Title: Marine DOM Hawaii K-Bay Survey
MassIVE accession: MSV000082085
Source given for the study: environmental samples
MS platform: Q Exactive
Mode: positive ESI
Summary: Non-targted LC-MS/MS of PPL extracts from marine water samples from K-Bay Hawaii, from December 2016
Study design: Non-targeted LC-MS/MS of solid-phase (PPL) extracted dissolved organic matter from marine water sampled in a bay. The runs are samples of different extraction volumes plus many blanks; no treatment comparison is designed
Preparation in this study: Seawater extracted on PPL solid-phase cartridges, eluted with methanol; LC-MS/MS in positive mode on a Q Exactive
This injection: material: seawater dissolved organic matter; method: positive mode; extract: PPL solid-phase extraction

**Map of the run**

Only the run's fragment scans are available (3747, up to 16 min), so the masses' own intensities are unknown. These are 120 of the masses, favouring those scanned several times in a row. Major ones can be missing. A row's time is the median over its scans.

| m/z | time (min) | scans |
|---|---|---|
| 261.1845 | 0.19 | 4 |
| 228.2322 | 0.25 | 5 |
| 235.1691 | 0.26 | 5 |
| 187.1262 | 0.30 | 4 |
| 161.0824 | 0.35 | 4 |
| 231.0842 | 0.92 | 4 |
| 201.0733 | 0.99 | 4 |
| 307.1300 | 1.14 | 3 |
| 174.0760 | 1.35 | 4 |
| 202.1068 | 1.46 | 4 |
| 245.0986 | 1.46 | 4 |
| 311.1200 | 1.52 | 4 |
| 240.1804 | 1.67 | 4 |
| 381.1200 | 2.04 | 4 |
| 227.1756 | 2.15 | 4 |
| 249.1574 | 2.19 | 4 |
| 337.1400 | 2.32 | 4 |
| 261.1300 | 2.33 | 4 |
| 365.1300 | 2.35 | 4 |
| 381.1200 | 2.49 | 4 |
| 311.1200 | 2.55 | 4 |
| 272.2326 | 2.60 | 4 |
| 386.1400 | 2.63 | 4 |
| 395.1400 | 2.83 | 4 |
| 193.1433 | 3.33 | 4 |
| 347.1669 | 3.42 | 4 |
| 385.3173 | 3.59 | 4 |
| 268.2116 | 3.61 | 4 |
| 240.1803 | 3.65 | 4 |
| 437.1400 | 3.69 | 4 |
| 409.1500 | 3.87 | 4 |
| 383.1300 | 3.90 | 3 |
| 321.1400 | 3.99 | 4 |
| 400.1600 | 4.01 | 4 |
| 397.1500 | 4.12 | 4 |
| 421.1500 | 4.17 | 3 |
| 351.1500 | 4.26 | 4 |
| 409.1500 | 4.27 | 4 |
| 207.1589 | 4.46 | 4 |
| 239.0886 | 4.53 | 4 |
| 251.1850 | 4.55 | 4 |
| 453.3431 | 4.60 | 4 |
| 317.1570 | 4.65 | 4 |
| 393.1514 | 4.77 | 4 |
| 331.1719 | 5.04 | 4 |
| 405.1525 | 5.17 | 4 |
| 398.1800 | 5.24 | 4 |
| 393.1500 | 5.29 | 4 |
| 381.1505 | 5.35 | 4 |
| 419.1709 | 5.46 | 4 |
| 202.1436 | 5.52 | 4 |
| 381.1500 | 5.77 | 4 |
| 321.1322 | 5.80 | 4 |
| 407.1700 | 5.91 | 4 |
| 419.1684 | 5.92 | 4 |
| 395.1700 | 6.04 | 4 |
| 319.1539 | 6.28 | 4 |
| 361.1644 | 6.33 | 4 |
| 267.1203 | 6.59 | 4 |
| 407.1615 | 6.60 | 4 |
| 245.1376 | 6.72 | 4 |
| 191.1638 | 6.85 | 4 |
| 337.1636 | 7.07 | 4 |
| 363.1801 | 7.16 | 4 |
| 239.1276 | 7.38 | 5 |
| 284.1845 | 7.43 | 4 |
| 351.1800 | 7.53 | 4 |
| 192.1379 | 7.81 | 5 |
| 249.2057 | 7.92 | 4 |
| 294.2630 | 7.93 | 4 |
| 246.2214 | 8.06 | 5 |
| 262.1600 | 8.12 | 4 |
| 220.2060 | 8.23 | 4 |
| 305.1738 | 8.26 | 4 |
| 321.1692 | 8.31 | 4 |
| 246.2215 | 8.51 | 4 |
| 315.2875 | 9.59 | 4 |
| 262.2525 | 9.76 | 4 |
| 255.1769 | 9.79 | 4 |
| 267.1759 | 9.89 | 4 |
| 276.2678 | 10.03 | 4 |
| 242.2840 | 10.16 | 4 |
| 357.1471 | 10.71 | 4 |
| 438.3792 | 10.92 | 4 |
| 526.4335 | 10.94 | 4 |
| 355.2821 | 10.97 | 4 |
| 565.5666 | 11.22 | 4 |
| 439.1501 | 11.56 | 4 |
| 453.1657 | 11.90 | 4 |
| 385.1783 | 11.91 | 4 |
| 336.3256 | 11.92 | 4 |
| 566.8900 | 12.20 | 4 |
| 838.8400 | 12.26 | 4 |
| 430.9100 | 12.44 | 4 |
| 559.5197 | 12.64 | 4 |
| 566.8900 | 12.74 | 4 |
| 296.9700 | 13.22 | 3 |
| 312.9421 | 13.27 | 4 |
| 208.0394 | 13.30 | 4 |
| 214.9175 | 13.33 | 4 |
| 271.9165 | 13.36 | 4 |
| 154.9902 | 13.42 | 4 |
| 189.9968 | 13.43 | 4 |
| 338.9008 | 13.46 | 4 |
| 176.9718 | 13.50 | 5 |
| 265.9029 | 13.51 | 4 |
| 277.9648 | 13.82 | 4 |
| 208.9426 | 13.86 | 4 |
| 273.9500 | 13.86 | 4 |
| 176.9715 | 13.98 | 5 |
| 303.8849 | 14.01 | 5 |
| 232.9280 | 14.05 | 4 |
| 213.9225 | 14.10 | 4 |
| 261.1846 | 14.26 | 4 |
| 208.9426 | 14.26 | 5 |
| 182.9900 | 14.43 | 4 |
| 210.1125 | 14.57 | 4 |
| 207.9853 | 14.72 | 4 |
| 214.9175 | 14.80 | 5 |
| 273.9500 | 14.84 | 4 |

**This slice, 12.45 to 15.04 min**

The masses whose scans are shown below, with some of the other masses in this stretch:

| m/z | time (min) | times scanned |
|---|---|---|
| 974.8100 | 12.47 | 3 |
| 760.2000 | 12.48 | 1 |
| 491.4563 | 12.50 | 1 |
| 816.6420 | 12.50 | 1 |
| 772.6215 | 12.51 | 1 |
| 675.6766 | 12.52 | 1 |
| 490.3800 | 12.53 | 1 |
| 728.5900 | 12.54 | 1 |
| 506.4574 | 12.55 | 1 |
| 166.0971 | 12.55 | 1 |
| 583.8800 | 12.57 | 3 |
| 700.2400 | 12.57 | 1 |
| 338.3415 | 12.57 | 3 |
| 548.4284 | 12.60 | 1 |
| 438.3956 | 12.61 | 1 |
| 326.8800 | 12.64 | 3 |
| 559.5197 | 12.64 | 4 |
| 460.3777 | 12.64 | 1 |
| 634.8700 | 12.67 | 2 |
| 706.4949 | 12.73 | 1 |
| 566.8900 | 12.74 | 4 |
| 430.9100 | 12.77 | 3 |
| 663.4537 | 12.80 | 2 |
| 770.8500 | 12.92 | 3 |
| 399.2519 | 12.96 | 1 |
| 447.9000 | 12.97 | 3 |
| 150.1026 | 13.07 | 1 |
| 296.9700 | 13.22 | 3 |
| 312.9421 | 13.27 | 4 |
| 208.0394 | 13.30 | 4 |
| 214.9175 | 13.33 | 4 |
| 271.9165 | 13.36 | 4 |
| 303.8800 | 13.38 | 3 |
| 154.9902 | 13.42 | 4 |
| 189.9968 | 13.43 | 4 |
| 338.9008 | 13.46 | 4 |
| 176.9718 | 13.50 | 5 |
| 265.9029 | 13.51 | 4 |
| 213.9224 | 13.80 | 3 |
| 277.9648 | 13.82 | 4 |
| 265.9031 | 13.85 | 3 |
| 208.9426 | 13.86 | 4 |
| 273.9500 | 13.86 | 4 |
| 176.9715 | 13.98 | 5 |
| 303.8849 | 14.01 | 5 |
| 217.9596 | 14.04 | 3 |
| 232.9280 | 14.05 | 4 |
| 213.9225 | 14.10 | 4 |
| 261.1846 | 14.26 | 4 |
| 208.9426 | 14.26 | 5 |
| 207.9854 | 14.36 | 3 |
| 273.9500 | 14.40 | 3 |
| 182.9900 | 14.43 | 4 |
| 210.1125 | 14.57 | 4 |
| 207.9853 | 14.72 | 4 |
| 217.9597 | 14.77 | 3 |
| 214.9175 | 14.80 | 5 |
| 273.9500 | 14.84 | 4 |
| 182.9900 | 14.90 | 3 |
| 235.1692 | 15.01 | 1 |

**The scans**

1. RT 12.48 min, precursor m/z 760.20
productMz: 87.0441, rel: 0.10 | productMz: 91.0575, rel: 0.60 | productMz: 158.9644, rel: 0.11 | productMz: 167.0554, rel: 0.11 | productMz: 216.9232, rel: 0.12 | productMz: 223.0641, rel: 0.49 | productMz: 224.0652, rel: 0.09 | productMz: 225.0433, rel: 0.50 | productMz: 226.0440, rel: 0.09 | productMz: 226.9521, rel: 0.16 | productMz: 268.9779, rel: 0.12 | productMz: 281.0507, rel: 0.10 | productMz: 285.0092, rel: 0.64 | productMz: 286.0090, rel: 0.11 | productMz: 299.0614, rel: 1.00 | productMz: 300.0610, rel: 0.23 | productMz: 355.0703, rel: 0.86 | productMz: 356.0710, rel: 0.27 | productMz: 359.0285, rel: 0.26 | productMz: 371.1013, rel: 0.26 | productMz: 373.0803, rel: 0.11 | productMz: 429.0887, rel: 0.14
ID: Reads as siloxane background ion.

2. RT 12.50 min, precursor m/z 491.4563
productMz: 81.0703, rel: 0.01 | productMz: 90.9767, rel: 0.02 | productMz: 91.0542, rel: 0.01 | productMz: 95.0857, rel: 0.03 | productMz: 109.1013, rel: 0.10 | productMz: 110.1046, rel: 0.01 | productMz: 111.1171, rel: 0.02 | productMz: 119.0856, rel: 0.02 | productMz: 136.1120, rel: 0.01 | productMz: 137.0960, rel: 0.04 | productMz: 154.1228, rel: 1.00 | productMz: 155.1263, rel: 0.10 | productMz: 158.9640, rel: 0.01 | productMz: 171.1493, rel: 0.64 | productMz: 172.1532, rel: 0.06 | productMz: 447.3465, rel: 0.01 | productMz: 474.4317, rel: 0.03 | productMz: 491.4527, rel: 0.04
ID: Fragments with one fitting formula: 109.1013 C8H13+.

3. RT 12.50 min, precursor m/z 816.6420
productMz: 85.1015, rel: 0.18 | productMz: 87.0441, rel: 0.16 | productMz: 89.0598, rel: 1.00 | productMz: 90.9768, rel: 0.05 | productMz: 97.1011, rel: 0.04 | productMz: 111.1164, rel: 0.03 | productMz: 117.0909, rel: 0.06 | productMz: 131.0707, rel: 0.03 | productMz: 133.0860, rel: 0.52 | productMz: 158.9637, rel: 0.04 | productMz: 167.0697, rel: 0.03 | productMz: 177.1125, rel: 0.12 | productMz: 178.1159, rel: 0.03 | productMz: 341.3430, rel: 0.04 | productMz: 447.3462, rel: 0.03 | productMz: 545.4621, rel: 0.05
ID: Fragments with one fitting formula: 89.0598 C4H9O2+, 87.0441 C4H7O2+, 85.1015 C6H13+. Possible markers: 89.0598 (polyethylene glycol unit).

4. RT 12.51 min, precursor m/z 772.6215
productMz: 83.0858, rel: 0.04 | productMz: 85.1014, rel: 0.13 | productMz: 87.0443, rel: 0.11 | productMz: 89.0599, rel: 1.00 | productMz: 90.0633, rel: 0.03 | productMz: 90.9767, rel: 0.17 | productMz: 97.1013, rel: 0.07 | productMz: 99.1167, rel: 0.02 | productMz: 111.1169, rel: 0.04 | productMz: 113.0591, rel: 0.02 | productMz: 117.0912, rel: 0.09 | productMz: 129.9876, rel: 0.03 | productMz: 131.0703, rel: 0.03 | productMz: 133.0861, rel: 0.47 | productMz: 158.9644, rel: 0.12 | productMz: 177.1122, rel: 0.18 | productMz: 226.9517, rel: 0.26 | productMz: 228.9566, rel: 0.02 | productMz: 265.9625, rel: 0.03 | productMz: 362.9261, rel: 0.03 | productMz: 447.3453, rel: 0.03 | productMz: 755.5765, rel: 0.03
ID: Fragments with one fitting formula: 97.1013 C7H13+, 89.0599 C4H9O2+, 87.0443 C4H7O2+, 85.1014 C6H13+. Possible markers: 89.0599 (polyethylene glycol unit).

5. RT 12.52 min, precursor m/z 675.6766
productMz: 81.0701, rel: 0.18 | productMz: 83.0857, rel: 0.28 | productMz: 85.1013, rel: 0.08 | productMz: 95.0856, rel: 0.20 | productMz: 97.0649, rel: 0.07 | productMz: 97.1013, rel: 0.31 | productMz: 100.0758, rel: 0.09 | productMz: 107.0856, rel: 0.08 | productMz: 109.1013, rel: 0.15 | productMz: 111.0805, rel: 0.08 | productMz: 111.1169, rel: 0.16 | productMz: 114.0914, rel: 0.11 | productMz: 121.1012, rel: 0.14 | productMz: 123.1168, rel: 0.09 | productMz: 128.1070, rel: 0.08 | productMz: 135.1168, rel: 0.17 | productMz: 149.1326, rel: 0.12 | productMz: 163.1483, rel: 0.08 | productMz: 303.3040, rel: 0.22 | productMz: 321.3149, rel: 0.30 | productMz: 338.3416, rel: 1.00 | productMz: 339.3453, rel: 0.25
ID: The ion at 338.3416 would be the monomer if this is a proton-bound dimer. Fragments with one fitting formula: 163.1483 C12H19+, 149.1326 C11H17+, 135.1168 C10H15+, 123.1168 C9H15+, 121.1012 C9H13+, 111.1169 C8H15+, 109.1013 C8H13+, 107.0856 C8H11+, 97.1013 C7H13+, 95.0856 C7H11+, 85.1013 C6H13+, 83.0857 C6H11+, 81.0701 C6H9+.

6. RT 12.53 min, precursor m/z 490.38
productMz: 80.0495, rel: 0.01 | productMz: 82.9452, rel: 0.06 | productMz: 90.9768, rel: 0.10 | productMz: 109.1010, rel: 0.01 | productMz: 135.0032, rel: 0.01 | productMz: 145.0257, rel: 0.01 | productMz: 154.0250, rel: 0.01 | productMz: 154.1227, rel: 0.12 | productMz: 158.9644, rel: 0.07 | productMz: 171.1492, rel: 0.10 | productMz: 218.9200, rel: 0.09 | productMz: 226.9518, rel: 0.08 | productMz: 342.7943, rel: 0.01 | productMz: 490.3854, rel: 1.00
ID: Fragments with one fitting formula: 109.1010 C8H13+, 80.0495 C5H6N+.

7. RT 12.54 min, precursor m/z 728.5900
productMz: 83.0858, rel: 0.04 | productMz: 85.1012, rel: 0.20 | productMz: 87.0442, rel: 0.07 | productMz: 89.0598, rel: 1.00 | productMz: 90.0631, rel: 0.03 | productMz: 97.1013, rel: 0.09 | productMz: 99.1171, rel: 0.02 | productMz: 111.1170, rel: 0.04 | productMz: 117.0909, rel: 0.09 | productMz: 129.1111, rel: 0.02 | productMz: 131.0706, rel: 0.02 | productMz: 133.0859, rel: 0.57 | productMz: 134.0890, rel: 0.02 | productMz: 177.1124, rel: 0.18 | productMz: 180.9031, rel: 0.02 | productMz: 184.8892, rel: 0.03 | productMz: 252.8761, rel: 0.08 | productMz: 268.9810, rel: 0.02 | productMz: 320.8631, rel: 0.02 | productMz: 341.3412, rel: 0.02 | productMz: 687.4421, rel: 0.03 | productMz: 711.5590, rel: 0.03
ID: Fragments with one fitting formula: 97.1013 C7H13+, 89.0598 C4H9O2+, 87.0442 C4H7O2+, 85.1012 C6H13+. Possible markers: 89.0598 (polyethylene glycol unit).

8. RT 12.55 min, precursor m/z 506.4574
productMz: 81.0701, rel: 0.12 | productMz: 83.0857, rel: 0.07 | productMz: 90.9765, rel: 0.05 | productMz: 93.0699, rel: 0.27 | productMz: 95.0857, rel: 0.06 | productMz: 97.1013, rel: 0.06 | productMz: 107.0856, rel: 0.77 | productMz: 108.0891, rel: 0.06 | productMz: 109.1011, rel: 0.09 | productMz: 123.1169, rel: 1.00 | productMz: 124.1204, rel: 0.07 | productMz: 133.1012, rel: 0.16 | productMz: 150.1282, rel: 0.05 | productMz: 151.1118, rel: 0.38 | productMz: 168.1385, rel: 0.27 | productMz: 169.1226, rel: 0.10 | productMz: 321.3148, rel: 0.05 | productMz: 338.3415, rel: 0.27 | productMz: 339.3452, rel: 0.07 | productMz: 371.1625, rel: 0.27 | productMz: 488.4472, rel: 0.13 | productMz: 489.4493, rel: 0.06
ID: Fragments with one fitting formula: 133.1012 C10H13+, 123.1169 C9H15+, 109.1011 C8H13+, 107.0856 C8H11+, 97.1013 C7H13+, 95.0857 C7H11+, 93.0699 C7H9+, 83.0857 C6H11+, 81.0701 C6H9+.

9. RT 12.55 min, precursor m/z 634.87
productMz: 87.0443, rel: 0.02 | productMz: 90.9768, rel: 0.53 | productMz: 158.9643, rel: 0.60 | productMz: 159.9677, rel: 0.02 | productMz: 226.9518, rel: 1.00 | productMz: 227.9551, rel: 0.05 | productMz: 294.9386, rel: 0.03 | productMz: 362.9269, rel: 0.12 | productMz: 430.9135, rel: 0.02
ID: Reads as inorganic or metal-containing ion.

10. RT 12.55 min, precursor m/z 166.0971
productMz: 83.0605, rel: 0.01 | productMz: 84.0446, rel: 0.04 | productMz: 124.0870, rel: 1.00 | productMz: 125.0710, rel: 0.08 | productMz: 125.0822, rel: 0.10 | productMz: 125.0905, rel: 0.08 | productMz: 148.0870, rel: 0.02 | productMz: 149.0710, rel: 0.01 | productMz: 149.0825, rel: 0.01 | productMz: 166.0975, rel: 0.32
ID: No annotation.

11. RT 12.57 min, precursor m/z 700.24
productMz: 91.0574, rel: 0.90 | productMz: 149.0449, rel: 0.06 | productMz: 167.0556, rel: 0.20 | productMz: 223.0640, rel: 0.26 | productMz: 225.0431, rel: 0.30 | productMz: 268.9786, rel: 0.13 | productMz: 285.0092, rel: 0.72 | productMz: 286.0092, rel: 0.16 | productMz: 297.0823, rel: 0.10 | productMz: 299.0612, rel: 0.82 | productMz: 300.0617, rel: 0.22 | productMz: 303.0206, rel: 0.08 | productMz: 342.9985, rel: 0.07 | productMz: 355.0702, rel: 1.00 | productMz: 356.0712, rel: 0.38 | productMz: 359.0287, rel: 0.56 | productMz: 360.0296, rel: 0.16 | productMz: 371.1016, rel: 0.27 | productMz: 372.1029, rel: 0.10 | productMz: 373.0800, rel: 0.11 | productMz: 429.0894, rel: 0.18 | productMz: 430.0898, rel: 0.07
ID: Reads as siloxane background ion.

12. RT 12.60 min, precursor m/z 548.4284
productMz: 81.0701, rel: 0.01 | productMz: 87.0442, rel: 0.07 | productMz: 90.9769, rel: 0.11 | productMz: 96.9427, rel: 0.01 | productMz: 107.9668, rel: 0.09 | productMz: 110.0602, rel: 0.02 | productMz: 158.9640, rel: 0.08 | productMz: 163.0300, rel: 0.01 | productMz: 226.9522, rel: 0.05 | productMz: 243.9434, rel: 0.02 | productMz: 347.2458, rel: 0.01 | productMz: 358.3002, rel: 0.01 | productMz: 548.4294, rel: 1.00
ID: Fragments with one fitting formula: 87.0442 C4H7O2+, 81.0701 C6H9+.

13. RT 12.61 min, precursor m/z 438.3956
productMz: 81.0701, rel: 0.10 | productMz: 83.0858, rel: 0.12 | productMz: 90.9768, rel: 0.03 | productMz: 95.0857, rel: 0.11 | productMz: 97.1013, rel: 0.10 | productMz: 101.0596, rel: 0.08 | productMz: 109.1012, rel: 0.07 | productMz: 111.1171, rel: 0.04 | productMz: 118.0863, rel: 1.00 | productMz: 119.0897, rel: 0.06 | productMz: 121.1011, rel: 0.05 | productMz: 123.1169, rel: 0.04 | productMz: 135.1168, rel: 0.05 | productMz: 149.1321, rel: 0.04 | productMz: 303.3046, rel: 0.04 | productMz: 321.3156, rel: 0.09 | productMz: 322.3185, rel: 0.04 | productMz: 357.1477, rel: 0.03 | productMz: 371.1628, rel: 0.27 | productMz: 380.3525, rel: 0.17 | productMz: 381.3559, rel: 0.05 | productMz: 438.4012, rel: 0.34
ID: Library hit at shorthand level: FA 22:1 amide of valine | C27H51NO3 | [M+H]+. Belongs to N-acyl amide.
Peaks: 380.3525 = C24H46NO2+; 321.3156 = C22H41O+; 303.3046 = C22H39+; 149.1321 = C11H17+; 135.1168 = C10H15+; 123.1169 = C9H15+; 121.1011 = C9H13+; 118.0863 = C5H12NO2+; 111.1171 = C8H15+; 109.1012 = C8H13+; 101.0596 = C5H9O2+; 97.1013 = C7H13+; 95.0857 = C7H11+; 83.0858 = C6H11+; 81.0701 = C6H9+

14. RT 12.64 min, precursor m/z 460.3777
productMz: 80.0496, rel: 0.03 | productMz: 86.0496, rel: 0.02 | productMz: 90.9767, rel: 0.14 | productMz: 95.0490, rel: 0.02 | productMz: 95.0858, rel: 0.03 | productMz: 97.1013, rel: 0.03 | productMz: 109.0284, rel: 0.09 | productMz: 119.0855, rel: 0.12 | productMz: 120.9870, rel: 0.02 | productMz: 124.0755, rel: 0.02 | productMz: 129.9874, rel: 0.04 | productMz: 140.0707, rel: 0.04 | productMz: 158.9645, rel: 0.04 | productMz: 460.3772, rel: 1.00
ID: Comes out with scan 13, and the two masses fit one molecule, C27H51NO3, as [M+H]+ there and [M+Na]+ here. Going by this scan only: Fragments with one fitting formula: 119.0855 C9H11+, 97.1013 C7H13+, 95.0858 C7H11+, 80.0496 C5H6N+.

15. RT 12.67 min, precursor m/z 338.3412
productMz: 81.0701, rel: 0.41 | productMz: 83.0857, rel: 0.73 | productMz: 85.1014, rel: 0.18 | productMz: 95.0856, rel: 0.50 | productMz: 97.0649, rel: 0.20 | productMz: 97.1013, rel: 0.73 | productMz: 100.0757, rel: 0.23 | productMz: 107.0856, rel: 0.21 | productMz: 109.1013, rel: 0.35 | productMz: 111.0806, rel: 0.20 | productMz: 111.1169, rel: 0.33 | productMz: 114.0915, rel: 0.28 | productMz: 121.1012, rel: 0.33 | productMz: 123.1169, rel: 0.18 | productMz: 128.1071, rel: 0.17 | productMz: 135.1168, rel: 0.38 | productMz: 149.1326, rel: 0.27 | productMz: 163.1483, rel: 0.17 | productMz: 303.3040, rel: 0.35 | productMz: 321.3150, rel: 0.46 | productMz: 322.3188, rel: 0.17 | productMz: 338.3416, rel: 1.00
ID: [M+H]+ of FA 22:1 amide, C22H43NO; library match, given at the level the spectrum supports. Class: fatty acid amide.
Peaks: 338.3416 = C22H44NO+ (precursor); 321.3150 = C22H41O+; 303.3040 = C22H39+; 163.1483 = C12H19+; 149.1326 = C11H17+; 135.1168 = C10H15+; 128.1071 = C7H14NO+; 123.1169 = C9H15+; 121.1012 = C9H13+; 114.0915 = C6H12NO+; 111.1169 = C8H15+; 111.0806 = C7H11O+; 109.1013 = C8H13+; 107.0856 = C8H11+; 100.0757 = C5H10NO+; 97.1013 = C7H13+; 97.0649 = C6H9O+; 95.0856 = C7H11+; 85.1014 = C6H13+; 83.0857 = C6H11+; 81.0701 = C6H9+

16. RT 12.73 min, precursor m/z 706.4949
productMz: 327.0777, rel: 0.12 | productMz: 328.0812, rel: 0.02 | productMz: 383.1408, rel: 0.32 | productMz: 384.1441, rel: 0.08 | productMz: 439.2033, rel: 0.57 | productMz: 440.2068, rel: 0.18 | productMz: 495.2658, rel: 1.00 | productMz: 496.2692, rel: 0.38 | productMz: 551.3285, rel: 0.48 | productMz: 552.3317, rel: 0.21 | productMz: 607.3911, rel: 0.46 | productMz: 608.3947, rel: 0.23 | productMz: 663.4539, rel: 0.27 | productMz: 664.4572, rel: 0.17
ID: No annotation.

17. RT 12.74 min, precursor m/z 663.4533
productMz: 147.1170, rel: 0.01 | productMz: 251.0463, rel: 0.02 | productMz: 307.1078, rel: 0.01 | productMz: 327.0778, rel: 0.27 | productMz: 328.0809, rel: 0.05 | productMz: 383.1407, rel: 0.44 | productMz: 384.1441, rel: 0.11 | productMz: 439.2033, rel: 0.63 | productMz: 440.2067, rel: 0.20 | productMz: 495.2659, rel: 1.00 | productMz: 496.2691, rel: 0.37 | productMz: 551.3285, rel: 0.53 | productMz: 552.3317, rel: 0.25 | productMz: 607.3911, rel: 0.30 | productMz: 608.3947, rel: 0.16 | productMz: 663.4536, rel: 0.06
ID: [M+H]+ of Tris(2,4-di-tert-butylphenyl)phosphate (C42H63O4P); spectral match. C(C)(C)(C)c1cc(C(C)(C)C)ccc1OP(=O)(Oc1ccc(C(C)(C)C)cc1C(C)(C)C)Oc1ccc(C(C)(C)C)cc1C(C)(C)C. (Organic acids and derivatives / Organic phosphoric acids and derivatives).
Peaks: 663.4536 = C42H64O4P+ (precursor); 608.3947 = C38H57O4P+•; 607.3911 = C38H56O4P+; 551.3285 = C34H48O4P+; 495.2659 = C30H40O4P+; 439.2033 = C26H32O4P+; 383.1407 = C22H24O4P+; 327.0778 = C18H16O4P+

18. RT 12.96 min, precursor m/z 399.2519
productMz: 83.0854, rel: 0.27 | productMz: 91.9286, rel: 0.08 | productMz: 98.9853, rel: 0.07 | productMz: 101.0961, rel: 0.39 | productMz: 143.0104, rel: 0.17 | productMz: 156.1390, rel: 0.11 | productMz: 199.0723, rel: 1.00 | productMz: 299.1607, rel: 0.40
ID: Putatively Tri(butoxyethyl)phosphate (C18H39O7P, [M+H]+): CCCCOCCOP(=O)(OCCOCCCC)OCCOCCCC. Class: Organic acids and derivatives > Organic phosphoric acids and derivatives.
Peaks: 299.1607 = C12H28O6P+; 199.0723 = C6H16O5P+; 143.0104 = C2H8O5P+; 101.0961 = C6H13O+; 98.9853 = H4O4P+; 83.0854 = C6H11+

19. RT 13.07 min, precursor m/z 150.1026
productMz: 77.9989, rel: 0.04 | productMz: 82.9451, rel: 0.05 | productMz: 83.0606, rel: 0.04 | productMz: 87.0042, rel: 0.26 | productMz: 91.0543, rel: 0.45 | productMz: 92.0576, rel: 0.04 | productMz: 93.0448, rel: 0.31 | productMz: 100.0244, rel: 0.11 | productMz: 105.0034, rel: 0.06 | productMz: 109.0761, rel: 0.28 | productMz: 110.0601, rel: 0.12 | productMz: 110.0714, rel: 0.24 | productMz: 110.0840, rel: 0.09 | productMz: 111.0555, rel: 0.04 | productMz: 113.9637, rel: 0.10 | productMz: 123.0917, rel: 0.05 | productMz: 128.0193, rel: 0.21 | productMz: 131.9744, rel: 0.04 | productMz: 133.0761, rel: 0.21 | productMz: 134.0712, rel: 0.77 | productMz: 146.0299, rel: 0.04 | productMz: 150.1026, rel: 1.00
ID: Fragments with one fitting formula: 123.0917 C7H11N2+, 109.0761 C6H9N2+, 91.0543 C7H7+. Possible markers: 91.0543 (benzyl or tropylium).

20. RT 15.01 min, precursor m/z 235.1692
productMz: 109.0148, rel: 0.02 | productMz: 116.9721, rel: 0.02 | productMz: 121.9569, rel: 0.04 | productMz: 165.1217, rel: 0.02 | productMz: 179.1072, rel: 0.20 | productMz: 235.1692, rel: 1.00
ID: Unassigned.

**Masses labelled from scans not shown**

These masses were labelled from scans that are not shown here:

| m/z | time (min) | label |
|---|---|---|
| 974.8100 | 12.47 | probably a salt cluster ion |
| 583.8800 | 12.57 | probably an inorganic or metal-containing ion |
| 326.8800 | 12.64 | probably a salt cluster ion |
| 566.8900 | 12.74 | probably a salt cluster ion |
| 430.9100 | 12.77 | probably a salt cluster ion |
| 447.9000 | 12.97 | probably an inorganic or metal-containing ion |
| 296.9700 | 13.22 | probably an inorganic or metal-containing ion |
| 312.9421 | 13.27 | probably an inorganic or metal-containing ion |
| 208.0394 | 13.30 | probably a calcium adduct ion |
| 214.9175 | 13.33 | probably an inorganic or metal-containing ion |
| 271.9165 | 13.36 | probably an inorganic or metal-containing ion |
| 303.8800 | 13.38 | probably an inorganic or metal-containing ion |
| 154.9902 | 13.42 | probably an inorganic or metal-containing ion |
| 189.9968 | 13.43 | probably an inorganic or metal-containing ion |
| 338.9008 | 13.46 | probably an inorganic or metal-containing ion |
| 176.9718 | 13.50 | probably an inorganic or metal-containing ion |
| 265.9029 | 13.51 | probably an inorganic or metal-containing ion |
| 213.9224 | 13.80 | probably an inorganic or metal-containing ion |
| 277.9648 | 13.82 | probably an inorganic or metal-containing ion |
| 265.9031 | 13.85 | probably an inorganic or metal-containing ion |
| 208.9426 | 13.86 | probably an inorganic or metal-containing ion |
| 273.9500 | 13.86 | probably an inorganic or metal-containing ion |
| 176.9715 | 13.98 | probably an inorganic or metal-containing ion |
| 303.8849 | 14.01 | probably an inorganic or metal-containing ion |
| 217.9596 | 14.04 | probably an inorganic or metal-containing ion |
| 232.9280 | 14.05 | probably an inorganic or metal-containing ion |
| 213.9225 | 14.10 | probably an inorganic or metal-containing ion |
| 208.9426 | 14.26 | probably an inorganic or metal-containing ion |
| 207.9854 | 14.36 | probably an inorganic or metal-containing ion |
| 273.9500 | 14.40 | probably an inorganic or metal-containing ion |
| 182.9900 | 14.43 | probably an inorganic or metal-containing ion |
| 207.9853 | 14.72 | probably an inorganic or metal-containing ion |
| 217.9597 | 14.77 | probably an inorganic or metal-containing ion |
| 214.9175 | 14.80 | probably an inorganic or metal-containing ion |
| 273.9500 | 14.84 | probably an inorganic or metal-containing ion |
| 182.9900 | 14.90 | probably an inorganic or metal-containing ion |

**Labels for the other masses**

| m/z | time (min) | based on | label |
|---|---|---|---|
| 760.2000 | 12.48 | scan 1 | probably a siloxane background ion |
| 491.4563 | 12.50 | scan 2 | not assigned |
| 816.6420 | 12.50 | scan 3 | not assigned |
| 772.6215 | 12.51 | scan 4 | not assigned |
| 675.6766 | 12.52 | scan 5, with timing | probably [2M+H]+ of the molecule that gives 338.3415 (putatively FA 22:1 amide), usually a lab contaminant |
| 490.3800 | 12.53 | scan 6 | not assigned |
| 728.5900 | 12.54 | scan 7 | not assigned |
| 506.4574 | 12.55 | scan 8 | not assigned |
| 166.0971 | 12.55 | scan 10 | not assigned |
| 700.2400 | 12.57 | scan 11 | probably a siloxane background ion |
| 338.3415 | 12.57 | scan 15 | putatively FA 22:1 amide, C22H43NO [M+H]+, usually a lab contaminant |
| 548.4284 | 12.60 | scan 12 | not assigned |
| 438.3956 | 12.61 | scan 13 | putatively FA 22:1 amide of valine, C27H51NO3 [M+H]+ |
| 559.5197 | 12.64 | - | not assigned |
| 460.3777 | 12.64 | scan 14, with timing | probably [M+Na]+ of the molecule that gives 438.3956 (putatively FA 22:1 amide of valine) |
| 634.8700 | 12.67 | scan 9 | probably an inorganic or metal-containing ion |
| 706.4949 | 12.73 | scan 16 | not assigned |
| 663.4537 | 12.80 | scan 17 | putatively Tris(2,4-di-tert-butylphenyl)phosphate, C42H63O4P [M+H]+, usually a lab contaminant |
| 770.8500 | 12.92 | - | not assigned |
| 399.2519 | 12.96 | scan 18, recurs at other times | putatively Tri(butoxyethyl)phosphate, C18H39O7P [M+H]+, usually a lab contaminant (perhaps background, or a peak's tail) |
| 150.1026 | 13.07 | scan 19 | not assigned |
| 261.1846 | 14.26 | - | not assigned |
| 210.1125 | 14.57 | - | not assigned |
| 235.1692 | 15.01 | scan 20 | not assigned |

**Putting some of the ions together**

- At 12.57 min, 2 masses probably come from one molecule, putatively FA 22:1 amide (C22H43NO), usually a lab contaminant: 338.3415 [M+H]+ and 675.6766 [2M+H]+.
- At 12.61 min, 2 masses probably come from one molecule, putatively FA 22:1 amide of valine (C27H51NO3): 438.3956 [M+H]+ and 460.3777 [M+Na]+.